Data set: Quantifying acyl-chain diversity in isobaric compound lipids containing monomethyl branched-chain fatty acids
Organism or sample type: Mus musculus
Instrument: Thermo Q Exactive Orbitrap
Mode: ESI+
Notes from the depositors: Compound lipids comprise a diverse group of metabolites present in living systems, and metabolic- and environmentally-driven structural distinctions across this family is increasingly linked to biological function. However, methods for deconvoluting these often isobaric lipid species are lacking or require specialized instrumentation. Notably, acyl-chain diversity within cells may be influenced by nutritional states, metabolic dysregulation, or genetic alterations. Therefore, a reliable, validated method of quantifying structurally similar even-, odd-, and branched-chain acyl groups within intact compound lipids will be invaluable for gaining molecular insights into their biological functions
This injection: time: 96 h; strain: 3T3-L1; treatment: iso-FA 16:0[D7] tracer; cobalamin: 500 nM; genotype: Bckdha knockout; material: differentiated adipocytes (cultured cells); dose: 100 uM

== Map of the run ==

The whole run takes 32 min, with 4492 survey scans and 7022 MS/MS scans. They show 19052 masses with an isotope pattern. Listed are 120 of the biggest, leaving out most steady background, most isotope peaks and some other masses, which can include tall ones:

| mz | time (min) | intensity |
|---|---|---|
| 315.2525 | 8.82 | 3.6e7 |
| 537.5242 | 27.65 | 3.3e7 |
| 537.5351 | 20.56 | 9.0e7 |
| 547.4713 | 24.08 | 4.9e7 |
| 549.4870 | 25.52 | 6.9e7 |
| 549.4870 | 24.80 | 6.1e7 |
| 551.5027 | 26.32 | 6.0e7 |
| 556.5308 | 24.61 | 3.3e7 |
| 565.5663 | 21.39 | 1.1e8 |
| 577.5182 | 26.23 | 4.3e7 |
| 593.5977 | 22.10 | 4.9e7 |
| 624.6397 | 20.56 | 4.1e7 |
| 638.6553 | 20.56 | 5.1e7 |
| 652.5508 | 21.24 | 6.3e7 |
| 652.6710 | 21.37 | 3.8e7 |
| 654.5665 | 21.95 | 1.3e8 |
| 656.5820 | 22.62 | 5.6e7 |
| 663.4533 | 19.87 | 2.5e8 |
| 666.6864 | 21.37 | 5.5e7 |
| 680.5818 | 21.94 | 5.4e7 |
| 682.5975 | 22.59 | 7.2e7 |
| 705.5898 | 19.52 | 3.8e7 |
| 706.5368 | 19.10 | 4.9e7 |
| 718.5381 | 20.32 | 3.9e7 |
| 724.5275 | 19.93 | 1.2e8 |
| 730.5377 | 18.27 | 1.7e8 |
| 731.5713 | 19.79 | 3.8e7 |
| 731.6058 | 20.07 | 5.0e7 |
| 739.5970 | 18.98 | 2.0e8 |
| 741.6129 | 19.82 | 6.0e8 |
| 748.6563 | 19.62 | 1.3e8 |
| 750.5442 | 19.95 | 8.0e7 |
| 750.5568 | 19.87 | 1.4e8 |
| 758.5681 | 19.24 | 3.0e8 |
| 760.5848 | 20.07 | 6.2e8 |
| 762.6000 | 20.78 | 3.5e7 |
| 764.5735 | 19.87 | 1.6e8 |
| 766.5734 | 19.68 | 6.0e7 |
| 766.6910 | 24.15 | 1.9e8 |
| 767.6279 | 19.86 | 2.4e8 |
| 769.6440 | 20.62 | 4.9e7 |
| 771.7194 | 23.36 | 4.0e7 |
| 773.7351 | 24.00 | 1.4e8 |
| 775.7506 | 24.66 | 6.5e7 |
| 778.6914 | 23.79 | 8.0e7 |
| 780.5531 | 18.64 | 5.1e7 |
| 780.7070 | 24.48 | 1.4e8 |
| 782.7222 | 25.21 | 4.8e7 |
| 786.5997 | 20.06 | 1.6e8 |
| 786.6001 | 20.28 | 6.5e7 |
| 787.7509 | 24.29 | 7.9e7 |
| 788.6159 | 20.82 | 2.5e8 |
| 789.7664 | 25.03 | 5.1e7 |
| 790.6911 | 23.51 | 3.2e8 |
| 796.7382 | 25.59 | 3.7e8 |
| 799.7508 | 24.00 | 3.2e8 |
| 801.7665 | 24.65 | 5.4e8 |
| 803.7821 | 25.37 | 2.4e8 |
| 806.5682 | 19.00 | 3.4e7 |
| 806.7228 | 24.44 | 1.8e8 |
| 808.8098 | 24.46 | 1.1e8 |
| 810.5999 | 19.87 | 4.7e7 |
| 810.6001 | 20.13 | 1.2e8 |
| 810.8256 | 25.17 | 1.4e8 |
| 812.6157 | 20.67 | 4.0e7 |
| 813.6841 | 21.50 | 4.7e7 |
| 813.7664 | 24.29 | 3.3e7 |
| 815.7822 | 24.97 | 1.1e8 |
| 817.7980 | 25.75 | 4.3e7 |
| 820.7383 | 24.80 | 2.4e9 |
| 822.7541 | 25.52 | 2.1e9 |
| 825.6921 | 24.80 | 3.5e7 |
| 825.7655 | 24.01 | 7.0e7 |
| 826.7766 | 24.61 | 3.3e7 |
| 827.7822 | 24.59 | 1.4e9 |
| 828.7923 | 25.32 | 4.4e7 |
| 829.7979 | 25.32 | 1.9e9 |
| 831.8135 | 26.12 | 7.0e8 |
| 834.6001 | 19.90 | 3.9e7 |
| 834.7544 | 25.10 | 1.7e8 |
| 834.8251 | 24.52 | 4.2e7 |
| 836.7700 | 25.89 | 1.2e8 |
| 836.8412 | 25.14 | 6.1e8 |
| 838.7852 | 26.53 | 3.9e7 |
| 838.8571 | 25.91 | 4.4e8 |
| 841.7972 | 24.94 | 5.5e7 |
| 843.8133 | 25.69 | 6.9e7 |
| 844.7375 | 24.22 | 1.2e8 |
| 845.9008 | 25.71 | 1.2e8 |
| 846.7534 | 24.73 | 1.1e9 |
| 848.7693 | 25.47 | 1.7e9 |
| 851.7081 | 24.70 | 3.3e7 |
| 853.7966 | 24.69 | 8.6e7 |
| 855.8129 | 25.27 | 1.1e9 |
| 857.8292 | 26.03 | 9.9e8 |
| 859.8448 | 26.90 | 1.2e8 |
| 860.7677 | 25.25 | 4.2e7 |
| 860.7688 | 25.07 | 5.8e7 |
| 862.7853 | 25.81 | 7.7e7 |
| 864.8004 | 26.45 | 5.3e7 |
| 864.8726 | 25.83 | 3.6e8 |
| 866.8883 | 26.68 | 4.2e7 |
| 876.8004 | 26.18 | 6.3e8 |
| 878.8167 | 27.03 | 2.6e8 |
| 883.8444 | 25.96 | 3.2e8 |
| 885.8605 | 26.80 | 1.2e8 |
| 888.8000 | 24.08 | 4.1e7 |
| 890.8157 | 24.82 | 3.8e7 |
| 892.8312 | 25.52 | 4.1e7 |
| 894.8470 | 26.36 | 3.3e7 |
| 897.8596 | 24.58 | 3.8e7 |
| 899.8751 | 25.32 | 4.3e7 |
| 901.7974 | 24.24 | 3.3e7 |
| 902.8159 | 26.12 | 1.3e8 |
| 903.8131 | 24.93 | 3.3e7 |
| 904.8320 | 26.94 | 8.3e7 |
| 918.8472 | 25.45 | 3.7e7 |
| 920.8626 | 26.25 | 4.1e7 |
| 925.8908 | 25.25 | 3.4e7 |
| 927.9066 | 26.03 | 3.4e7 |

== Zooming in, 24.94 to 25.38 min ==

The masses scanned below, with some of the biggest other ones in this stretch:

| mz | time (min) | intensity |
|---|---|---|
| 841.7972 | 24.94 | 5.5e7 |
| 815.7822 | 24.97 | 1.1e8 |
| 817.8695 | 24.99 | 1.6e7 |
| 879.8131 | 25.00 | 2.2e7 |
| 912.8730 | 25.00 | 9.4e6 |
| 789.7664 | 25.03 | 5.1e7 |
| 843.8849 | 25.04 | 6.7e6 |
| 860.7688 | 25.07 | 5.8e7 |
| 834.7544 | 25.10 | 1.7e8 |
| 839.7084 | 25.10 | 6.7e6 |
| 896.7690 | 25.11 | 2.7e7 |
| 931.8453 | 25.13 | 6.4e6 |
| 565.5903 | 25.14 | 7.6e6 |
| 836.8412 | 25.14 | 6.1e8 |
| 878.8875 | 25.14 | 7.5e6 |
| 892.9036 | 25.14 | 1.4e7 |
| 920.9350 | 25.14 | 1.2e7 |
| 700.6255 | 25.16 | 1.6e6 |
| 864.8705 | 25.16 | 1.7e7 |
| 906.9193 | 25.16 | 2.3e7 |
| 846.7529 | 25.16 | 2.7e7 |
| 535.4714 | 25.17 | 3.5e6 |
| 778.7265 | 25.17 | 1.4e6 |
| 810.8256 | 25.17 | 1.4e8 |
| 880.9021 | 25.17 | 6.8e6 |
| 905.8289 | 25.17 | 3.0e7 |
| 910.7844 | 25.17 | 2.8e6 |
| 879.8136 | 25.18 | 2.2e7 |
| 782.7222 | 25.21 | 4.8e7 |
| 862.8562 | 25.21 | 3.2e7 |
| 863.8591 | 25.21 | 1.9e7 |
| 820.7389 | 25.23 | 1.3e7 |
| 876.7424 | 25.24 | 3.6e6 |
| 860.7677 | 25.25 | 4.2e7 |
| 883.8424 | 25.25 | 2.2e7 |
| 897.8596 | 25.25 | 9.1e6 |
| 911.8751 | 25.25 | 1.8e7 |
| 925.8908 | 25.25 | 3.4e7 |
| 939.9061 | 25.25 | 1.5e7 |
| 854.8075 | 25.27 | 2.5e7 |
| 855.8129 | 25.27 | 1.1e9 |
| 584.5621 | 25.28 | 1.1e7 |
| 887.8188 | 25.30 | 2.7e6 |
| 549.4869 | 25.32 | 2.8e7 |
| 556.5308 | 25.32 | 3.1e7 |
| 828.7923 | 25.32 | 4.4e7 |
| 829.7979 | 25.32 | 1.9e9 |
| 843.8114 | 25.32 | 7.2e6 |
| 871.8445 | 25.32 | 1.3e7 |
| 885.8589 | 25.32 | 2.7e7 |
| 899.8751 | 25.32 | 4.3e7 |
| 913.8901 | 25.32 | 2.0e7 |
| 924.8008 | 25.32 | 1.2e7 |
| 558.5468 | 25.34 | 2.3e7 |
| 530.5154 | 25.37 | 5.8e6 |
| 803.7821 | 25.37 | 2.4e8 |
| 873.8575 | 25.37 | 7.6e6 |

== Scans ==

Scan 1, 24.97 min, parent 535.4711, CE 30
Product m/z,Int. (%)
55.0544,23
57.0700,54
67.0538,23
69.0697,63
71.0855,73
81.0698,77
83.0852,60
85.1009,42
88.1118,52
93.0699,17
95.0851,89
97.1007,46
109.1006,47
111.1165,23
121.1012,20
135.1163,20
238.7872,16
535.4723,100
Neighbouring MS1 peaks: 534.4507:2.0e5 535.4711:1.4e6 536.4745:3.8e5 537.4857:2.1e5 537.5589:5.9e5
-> Ion C34H63O4+, likely [M+H-H2O]+ of C34H64O5; structure open. Class: Glycerolipids.
Peak formulas, by exact mass:
- m/z 535.4723 C34H63O4+ (precursor)
- m/z 135.1163 C10H15+
- m/z 121.1012 C9H13+
- m/z 111.1165 C8H15+
- m/z 109.1006 C8H13+
- m/z 97.1007 C7H13+
- m/z 95.0851 C7H11+
- m/z 93.0699 C7H9+
- m/z 85.1009 C6H13+
- m/z 83.0852 C6H11+
- m/z 81.0698 C6H9+
- m/z 71.0855 C5H11+
- m/z 69.0697 C5H9+
- m/z 67.0538 C5H7+
- m/z 57.0700 C4H9+
- m/z 55.0544 C4H7+

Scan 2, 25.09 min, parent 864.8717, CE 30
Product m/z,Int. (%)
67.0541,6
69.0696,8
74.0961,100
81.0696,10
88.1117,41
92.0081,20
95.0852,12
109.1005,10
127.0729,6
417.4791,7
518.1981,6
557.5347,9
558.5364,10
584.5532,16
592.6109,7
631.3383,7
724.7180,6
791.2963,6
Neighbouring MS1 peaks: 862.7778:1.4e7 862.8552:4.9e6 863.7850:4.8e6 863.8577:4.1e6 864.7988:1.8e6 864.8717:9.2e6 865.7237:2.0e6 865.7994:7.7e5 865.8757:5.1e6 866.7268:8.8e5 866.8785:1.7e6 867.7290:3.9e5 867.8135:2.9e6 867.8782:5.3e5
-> Low-mass fragments fit 109.1005 C8H13+, 95.0852 C7H11+, 88.1117 C5H14N+, 81.0696 C6H9+, 74.0961 C4H12N+, 69.0696 C5H9+, 67.0541 C5H7+. Formula: undetermined. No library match.

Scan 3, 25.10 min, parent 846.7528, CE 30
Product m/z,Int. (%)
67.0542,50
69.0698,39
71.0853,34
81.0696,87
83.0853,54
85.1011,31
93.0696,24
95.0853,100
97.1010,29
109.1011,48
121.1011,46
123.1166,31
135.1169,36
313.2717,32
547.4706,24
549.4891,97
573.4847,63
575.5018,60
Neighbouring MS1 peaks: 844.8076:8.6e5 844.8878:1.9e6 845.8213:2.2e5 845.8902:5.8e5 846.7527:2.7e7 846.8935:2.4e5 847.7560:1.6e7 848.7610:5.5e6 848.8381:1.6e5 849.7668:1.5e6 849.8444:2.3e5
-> triacylglycerol; TG 50:3; C53H96O6; [M+NH4]+. Sum composition; the individual chains are not resolved.
Peak formulas, by exact mass:
- m/z 575.5018 C37H67O4+
- m/z 573.4847 C37H65O4+
- m/z 547.4706 C35H63O4+
- m/z 135.1169 C10H15+
- m/z 123.1166 C9H15+
- m/z 121.1011 C9H13+
- m/z 109.1011 C8H13+
- m/z 97.1010 C7H13+
- m/z 95.0853 C7H11+
- m/z 93.0696 C7H9+
- m/z 85.1011 C6H13+
- m/z 83.0853 C6H11+
- m/z 81.0696 C6H9+
- m/z 71.0853 C5H11+
- m/z 69.0698 C5H9+
- m/z 67.0542 C5H7+

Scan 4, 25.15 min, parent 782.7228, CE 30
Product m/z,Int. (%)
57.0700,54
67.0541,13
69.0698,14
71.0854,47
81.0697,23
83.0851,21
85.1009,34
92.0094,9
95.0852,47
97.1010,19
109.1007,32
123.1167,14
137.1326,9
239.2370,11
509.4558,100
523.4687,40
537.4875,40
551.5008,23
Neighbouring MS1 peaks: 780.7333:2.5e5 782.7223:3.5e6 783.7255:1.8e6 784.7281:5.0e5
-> Level 3: TG 45:0 | C48H92O6 | [M+NH4]+. Sum composition; the individual chains are not resolved.
Peak formulas, by exact mass:
- m/z 551.5008 C35H67O4+
- m/z 537.4875 C34H65O4+
- m/z 509.4558 C32H61O4+
- m/z 239.2370 C16H31O+
- m/z 137.1326 C10H17+
- m/z 123.1167 C9H15+
- m/z 109.1007 C8H13+
- m/z 97.1010 C7H13+
- m/z 95.0852 C7H11+
- m/z 85.1009 C6H13+
- m/z 83.0851 C6H11+
- m/z 81.0697 C6H9+
- m/z 71.0854 C5H11+
- m/z 69.0698 C5H9+
- m/z 67.0541 C5H7+
- m/z 57.0700 C4H9+

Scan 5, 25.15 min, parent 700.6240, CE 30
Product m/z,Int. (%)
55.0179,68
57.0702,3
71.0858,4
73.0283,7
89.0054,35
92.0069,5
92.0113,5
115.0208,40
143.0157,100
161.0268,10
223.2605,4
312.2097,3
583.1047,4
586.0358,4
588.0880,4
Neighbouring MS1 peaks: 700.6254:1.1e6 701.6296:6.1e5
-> Low-mass fragments fit 73.0283 C3H5O2+, 55.0179 C3H3O+. Formula: undetermined. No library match.

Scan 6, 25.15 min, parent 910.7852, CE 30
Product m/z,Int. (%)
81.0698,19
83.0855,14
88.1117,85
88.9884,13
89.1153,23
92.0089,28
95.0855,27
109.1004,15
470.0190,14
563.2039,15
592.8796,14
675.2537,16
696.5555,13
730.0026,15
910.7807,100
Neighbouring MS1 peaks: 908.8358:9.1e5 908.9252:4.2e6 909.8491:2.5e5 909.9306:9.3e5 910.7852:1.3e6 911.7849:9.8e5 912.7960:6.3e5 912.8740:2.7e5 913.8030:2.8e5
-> Tentative composition C58H104NO6+.
Peak formulas, by exact mass:
- m/z 910.7807 C58H104NO6+ (precursor)
- m/z 696.5555 C44H74NO5+
- m/z 109.1004 C8H13+
- m/z 95.0855 C7H11+
- m/z 83.0855 C6H11+
- m/z 81.0698 C6H9+

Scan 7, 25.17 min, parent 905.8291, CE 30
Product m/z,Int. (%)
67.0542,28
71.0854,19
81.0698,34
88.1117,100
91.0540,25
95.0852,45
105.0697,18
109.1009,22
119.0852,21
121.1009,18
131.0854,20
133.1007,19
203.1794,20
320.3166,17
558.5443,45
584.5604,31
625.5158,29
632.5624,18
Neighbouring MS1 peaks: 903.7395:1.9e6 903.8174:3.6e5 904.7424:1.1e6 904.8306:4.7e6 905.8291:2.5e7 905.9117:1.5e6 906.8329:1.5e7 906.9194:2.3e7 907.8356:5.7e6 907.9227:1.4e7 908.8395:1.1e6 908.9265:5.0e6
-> Low-mass fragments fit 133.1007 C10H13+, 131.0854 C10H11+, 121.1009 C9H13+, 119.0852 C9H11+, 109.1009 C8H13+, 105.0697 C8H9+, 95.0852 C7H11+, 91.0540 C7H7+, 88.1117 C5H14N+, 81.0698 C6H9+, 71.0854 C5H11+, 67.0542 C5H7+. Commonly read as 91.0540 (benzyl or tropylium), though other structures fit. Formula: undetermined. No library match.

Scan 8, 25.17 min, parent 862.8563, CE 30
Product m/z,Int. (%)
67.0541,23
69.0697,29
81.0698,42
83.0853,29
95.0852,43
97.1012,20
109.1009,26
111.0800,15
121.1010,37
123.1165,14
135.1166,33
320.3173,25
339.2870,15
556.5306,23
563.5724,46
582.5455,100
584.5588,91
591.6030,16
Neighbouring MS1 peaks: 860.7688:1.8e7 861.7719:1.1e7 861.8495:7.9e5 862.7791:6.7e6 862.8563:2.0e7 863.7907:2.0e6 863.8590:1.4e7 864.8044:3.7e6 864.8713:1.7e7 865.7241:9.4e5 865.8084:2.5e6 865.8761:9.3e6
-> Low-mass fragments fit 135.1166 C10H15+, 123.1165 C9H15+, 121.1010 C9H13+, 111.0800 C7H11O+, 109.1009 C8H13+, 97.1012 C7H13+, 95.0852 C7H11+, 83.0853 C6H11+, 81.0698 C6H9+, 69.0697 C5H9+, 67.0541 C5H7+. Formula: undetermined. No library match.

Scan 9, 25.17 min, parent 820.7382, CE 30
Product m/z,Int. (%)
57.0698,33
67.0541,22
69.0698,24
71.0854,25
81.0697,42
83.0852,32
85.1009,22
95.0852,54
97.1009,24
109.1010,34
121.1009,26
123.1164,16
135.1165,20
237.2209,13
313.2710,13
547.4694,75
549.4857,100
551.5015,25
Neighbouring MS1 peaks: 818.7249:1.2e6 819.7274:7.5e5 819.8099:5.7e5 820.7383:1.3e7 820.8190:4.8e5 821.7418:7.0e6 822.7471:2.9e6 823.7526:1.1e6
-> Level 3: TG 48:2 | C51H94O6 | [M+NH4]+.
Peak formulas, by exact mass:
- m/z 551.5015 C35H67O4+
- m/z 549.4857 C35H65O4+
- m/z 547.4694 C35H63O4+
- m/z 237.2209 C16H29O+
- m/z 135.1165 C10H15+
- m/z 123.1164 C9H15+
- m/z 121.1009 C9H13+
- m/z 109.1010 C8H13+
- m/z 97.1009 C7H13+
- m/z 95.0852 C7H11+
- m/z 85.1009 C6H13+
- m/z 83.0852 C6H11+
- m/z 81.0697 C6H9+
- m/z 71.0854 C5H11+
- m/z 69.0698 C5H9+
- m/z 67.0541 C5H7+
- m/z 57.0698 C4H9+

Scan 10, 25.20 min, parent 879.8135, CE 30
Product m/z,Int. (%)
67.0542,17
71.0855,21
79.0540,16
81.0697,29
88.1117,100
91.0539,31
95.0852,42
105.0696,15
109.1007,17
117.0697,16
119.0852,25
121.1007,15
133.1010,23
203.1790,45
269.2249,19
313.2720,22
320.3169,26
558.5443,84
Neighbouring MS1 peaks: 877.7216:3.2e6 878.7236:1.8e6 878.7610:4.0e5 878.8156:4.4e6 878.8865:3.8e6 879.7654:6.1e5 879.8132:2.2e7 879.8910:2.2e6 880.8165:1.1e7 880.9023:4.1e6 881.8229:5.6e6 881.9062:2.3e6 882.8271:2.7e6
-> Low-mass fragments fit 133.1010 C10H13+, 121.1007 C9H13+, 119.0852 C9H11+, 117.0697 C9H9+, 109.1007 C8H13+, 105.0696 C8H9+, 95.0852 C7H11+, 91.0539 C7H7+, 88.1117 C5H14N+, 81.0697 C6H9+, 79.0540 C6H7+, 71.0855 C5H11+, 67.0542 C5H7+. Commonly read as 91.0539 (benzyl or tropylium), though other structures fit. Formula: undetermined. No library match.

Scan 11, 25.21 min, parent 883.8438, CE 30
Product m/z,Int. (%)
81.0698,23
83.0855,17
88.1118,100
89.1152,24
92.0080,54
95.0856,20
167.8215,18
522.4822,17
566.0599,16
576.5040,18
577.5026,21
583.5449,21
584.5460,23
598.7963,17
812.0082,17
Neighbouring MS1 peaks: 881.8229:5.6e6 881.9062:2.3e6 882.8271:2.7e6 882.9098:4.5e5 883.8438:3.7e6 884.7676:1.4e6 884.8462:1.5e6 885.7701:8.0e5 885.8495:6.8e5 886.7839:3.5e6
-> Low-mass fragments fit 95.0856 C7H11+, 88.1118 C5H14N+, 83.0855 C6H11+, 81.0698 C6H9+. Formula: undetermined. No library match.

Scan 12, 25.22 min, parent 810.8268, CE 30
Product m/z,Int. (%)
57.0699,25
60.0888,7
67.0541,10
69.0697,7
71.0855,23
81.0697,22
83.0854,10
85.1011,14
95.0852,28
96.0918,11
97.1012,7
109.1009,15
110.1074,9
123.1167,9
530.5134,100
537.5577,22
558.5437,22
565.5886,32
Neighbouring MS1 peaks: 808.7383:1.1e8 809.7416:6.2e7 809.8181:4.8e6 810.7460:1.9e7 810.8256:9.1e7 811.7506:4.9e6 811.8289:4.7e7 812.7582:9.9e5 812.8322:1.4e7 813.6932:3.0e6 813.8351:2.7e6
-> Low-mass fragments fit 123.1167 C9H15+, 109.1009 C8H13+, 97.1012 C7H13+, 95.0852 C7H11+, 85.1011 C6H13+, 83.0854 C6H11+, 81.0697 C6H9+, 71.0855 C5H11+, 69.0697 C5H9+, 67.0541 C5H7+, 57.0699 C4H9+. Formula: undetermined. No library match.

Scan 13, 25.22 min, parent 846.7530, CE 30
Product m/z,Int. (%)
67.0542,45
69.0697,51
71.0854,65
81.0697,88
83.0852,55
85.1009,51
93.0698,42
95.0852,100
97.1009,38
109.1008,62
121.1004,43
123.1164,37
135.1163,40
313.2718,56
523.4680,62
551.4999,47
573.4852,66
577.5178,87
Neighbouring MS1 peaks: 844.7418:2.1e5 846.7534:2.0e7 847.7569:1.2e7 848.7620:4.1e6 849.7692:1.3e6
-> Lipid: TG 50:3 (C53H96O6, [M+NH4]+).
Peak formulas, by exact mass:
- m/z 577.5178 C37H69O4+
- m/z 573.4852 C37H65O4+
- m/z 135.1163 C10H15+
- m/z 123.1164 C9H15+
- m/z 121.1004 C9H13+
- m/z 109.1008 C8H13+
- m/z 97.1009 C7H13+
- m/z 95.0852 C7H11+
- m/z 93.0698 C7H9+
- m/z 85.1009 C6H13+
- m/z 83.0852 C6H11+
- m/z 81.0697 C6H9+
- m/z 71.0854 C5H11+
- m/z 69.0697 C5H9+
- m/z 67.0542 C5H7+

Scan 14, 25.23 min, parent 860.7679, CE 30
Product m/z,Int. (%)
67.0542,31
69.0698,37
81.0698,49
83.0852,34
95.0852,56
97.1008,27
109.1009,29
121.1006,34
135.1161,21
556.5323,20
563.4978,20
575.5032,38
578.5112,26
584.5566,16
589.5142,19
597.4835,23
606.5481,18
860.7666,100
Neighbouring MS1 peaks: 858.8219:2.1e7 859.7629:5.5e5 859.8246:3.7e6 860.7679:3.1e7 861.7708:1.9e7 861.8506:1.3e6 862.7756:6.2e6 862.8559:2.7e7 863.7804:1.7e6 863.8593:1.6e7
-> The ion is C54H102NO6+. Class: Glycerolipids.
Peak formulas, by exact mass:
- m/z 860.7666 C54H102NO6+ (precursor)
- m/z 578.5112 C36H68NO4+
- m/z 575.5032 C37H67O4+
- m/z 135.1161 C10H15+
- m/z 121.1006 C9H13+
- m/z 109.1009 C8H13+
- m/z 97.1008 C7H13+
- m/z 95.0852 C7H11+
- m/z 83.0852 C6H11+
- m/z 81.0698 C6H9+
- m/z 69.0698 C5H9+
- m/z 67.0542 C5H7+

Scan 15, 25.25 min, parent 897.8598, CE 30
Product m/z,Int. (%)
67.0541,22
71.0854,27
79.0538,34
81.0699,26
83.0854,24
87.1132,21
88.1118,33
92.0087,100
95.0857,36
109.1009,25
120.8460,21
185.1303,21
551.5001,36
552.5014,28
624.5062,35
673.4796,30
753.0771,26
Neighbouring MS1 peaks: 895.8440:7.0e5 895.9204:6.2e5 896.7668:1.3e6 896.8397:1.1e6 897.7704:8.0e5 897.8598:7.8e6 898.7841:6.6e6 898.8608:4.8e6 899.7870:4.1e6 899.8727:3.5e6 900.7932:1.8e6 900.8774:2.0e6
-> Low-mass fragments fit 109.1009 C8H13+, 95.0857 C7H11+, 88.1118 C5H14N+, 83.0854 C6H11+, 81.0699 C6H9+, 79.0538 C6H7+, 71.0854 C5H11+, 67.0541 C5H7+. Formula: undetermined. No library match.

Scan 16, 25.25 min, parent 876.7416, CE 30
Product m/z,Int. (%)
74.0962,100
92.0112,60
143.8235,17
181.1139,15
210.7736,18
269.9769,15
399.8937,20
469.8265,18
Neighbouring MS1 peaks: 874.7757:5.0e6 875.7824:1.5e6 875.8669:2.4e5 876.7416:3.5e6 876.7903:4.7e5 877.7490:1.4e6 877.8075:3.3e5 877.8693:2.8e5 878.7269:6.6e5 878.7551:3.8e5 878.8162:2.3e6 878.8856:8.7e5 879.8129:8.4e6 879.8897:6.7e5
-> Tentative composition C52H103KNO6+. Another ion of the same compound would help confirm this.

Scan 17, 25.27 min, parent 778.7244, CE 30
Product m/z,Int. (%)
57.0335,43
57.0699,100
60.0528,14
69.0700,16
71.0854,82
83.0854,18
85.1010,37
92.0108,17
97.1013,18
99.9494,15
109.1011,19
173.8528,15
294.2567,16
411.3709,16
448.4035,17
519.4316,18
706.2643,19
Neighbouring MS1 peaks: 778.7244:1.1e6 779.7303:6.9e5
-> Tentative composition C49H96NO5+.
Peak formulas, by exact mass:
- m/z 109.1011 C8H13+
- m/z 97.1013 C7H13+
- m/z 85.1010 C6H13+
- m/z 83.0854 C6H11+
- m/z 71.0854 C5H11+
- m/z 69.0700 C5H9+
- m/z 57.0699 C4H9+
- m/z 57.0335 C3H5O+

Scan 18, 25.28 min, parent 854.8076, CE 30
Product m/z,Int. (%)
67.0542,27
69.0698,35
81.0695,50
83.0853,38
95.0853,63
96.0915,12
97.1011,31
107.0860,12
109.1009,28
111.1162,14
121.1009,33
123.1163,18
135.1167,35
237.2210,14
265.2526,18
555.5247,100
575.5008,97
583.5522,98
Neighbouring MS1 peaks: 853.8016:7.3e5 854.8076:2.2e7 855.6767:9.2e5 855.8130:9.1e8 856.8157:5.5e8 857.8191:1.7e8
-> Low-mass fragments fit 135.1167 C10H15+, 123.1163 C9H15+, 121.1009 C9H13+, 111.1162 C8H15+, 109.1009 C8H13+, 97.1011 C7H13+, 95.0853 C7H11+, 83.0853 C6H11+, 81.0695 C6H9+, 69.0698 C5H9+, 67.0542 C5H7+. Formula: undetermined. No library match.

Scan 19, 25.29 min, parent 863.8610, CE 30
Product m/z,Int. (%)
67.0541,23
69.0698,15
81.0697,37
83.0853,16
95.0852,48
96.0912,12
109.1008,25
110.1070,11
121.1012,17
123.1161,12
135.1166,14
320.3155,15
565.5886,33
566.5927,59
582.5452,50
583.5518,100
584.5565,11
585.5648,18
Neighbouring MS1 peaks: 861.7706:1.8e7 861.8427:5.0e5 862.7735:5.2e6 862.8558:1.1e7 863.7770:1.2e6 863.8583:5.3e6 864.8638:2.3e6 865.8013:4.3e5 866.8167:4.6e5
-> Low-mass fragments fit 135.1166 C10H15+, 123.1161 C9H15+, 121.1012 C9H13+, 109.1008 C8H13+, 95.0852 C7H11+, 83.0853 C6H11+, 81.0697 C6H9+, 69.0698 C5H9+, 67.0541 C5H7+. Formula: undetermined. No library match.

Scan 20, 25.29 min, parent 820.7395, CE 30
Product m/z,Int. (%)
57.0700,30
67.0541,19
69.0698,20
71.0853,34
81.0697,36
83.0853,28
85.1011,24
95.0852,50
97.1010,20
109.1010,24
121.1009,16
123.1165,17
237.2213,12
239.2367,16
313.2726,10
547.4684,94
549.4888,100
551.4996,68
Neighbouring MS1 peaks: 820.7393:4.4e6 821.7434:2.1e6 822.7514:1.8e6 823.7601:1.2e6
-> Level 3: TG 48:2 | C51H94O6 | [M+NH4]+. Sum composition; the individual chains are not resolved.
Peak formulas, by exact mass:
- m/z 313.2726 C19H37O3+
- m/z 239.2367 C16H31O+
- m/z 237.2213 C16H29O+
- m/z 123.1165 C9H15+
- m/z 121.1009 C9H13+
- m/z 109.1010 C8H13+
- m/z 97.1010 C7H13+
- m/z 95.0852 C7H11+
- m/z 85.1011 C6H13+
- m/z 83.0853 C6H11+
- m/z 81.0697 C6H9+
- m/z 71.0853 C5H11+
- m/z 69.0698 C5H9+
- m/z 67.0541 C5H7+
- m/z 57.0700 C4H9+

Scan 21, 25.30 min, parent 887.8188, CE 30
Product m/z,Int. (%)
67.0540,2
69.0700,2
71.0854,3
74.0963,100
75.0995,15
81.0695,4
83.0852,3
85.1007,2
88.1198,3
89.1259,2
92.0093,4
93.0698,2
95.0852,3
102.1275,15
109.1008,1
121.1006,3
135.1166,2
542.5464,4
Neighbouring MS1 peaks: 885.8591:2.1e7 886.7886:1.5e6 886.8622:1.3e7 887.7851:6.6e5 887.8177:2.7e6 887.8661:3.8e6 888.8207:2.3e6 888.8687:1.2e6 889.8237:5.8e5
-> Low-mass fragments fit 102.1275 C6H16N+, 74.0963 C4H12N+. Formula: undetermined. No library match. The spectrum may be mixed.

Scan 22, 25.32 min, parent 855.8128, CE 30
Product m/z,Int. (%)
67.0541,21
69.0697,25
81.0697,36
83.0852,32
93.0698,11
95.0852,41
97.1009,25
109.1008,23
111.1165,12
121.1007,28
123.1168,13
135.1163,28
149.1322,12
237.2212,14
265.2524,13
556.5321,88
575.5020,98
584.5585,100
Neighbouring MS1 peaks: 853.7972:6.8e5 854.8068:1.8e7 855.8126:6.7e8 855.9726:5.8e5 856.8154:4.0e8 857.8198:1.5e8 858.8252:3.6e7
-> Comes out with scan 16, and the two masses fit one molecule, C52H103NO6, as [M+K]+ there and [M+NH4]+ here. From this scan alone: Low-mass fragments fit 149.1322 C11H17+, 135.1163 C10H15+, 123.1168 C9H15+, 121.1007 C9H13+, 111.1165 C8H15+, 109.1008 C8H13+, 97.1009 C7H13+, 95.0852 C7H11+, 93.0698 C7H9+, 83.0852 C6H11+, 81.0697 C6H9+, 69.0697 C5H9+, 67.0541 C5H7+. Formula: undetermined. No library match.

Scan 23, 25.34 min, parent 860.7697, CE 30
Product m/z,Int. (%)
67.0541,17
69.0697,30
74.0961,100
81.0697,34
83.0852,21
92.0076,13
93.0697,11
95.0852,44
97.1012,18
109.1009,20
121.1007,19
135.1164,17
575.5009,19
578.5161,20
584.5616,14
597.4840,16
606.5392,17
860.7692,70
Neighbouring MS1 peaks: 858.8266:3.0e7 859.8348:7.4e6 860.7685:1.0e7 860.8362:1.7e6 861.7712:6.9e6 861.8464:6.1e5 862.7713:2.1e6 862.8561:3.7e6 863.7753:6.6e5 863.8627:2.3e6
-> Elutes with scan 16, and together they fit one molecule, C52H103NO6, as [M+K]+ there and [M+Na]+ here. Without that clue: The ion is C54H102NO6+. Class: Glycerolipids.
Peak formulas, by exact mass:
- m/z 860.7692 C54H102NO6+ (precursor)
- m/z 584.5616 C36H74NO4+
- m/z 575.5009 C37H67O4+
- m/z 135.1164 C10H15+
- m/z 121.1007 C9H13+
- m/z 109.1009 C8H13+
- m/z 97.1012 C7H13+
- m/z 95.0852 C7H11+
- m/z 93.0697 C7H9+
- m/z 83.0852 C6H11+
- m/z 81.0697 C6H9+
- m/z 69.0697 C5H9+
- m/z 67.0541 C5H7+

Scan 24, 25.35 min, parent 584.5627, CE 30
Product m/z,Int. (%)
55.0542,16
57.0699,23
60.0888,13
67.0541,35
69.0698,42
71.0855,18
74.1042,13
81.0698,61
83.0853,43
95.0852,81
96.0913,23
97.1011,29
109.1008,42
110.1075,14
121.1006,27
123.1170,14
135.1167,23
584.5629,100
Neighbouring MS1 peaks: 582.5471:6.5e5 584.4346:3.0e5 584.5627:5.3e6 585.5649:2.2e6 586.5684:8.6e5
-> Low-mass fragments fit 135.1167 C10H15+, 123.1170 C9H15+, 121.1006 C9H13+, 109.1008 C8H13+, 97.1011 C7H13+, 95.0852 C7H11+, 83.0853 C6H11+, 81.0698 C6H9+, 71.0855 C5H11+, 69.0698 C5H9+, 67.0541 C5H7+, 57.0699 C4H9+, 55.0542 C4H7+. Candidate ion formulas, none certain: C36H74NO4+ 0.38. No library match.

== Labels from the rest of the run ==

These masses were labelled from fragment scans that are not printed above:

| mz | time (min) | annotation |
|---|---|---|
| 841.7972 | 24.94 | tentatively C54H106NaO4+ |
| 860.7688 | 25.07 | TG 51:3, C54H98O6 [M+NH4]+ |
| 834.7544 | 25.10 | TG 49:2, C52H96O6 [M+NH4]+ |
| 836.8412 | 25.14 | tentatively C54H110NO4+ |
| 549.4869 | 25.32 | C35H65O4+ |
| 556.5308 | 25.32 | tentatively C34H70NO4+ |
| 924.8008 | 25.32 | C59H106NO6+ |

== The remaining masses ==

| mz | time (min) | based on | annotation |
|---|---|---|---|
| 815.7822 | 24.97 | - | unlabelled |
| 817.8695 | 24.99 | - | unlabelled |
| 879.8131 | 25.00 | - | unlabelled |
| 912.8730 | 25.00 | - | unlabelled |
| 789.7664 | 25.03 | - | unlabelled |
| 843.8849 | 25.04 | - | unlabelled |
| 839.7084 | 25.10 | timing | probably [M+Na]+ of the molecule that gives 834.7544 (TG 49:2) |
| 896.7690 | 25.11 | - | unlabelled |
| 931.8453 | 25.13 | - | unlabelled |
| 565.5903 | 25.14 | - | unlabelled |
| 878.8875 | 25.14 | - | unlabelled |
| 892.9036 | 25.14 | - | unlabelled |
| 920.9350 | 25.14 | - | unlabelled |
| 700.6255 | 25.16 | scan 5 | unlabelled |
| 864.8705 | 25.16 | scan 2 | unlabelled |
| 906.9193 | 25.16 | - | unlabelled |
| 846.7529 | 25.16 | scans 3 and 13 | TG 50:3, C53H96O6 [M+NH4]+ |
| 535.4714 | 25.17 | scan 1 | probably C34H64O5 [M+H-H2O]+ |
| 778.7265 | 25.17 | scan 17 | tentatively C49H96NO5+ |
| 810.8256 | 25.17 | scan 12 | unlabelled |
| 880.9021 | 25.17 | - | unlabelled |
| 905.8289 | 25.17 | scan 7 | unlabelled |
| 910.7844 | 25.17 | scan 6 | tentatively C58H104NO6+ |
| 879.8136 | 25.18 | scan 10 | unlabelled |
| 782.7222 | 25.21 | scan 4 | TG 45:0, C48H92O6 [M+NH4]+ |
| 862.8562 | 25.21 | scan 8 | unlabelled |
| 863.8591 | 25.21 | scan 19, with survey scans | probably an isotope peak of 862.8562 |
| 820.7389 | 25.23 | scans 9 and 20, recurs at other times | TG 48:2, C51H94O6 [M+NH4]+ (perhaps background, or a peak's tail) |
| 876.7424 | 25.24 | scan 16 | tentatively C52H103KNO6+, which with 855.8129 fits [M+K]+ of C52H103NO6 |
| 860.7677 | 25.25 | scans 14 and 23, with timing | C54H102NO6+, though it may just be [M+Na]+ of the molecule that gives 876.7424 (tentatively C52H103NO6) |
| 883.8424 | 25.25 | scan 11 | unlabelled |
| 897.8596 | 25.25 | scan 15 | unlabelled |
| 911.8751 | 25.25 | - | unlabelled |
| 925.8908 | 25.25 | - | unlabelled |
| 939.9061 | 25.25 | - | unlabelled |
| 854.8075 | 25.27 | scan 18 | unlabelled |
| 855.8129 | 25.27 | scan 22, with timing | probably [M+NH4]+ of the molecule that gives 876.7424 (tentatively C52H103NO6) |
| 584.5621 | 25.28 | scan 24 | unlabelled |
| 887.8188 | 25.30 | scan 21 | unlabelled |
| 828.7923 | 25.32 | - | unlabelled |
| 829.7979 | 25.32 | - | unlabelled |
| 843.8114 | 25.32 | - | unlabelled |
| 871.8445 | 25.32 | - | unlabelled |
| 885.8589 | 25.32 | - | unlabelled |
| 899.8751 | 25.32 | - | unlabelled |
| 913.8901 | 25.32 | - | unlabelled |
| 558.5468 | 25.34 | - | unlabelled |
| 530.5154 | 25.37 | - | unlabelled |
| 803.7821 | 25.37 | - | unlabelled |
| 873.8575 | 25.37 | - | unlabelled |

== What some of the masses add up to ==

- At 25.10 min, 2 masses probably come from one molecule, TG 49:2 (C52H96O6): 834.7544 [M+NH4]+ and 839.7084 [M+Na]+.
- At 25.24 min, 2 masses probably come from one molecule, C52H103NO6: 876.7424 [M+K]+ and 855.8129 [M+NH4]+.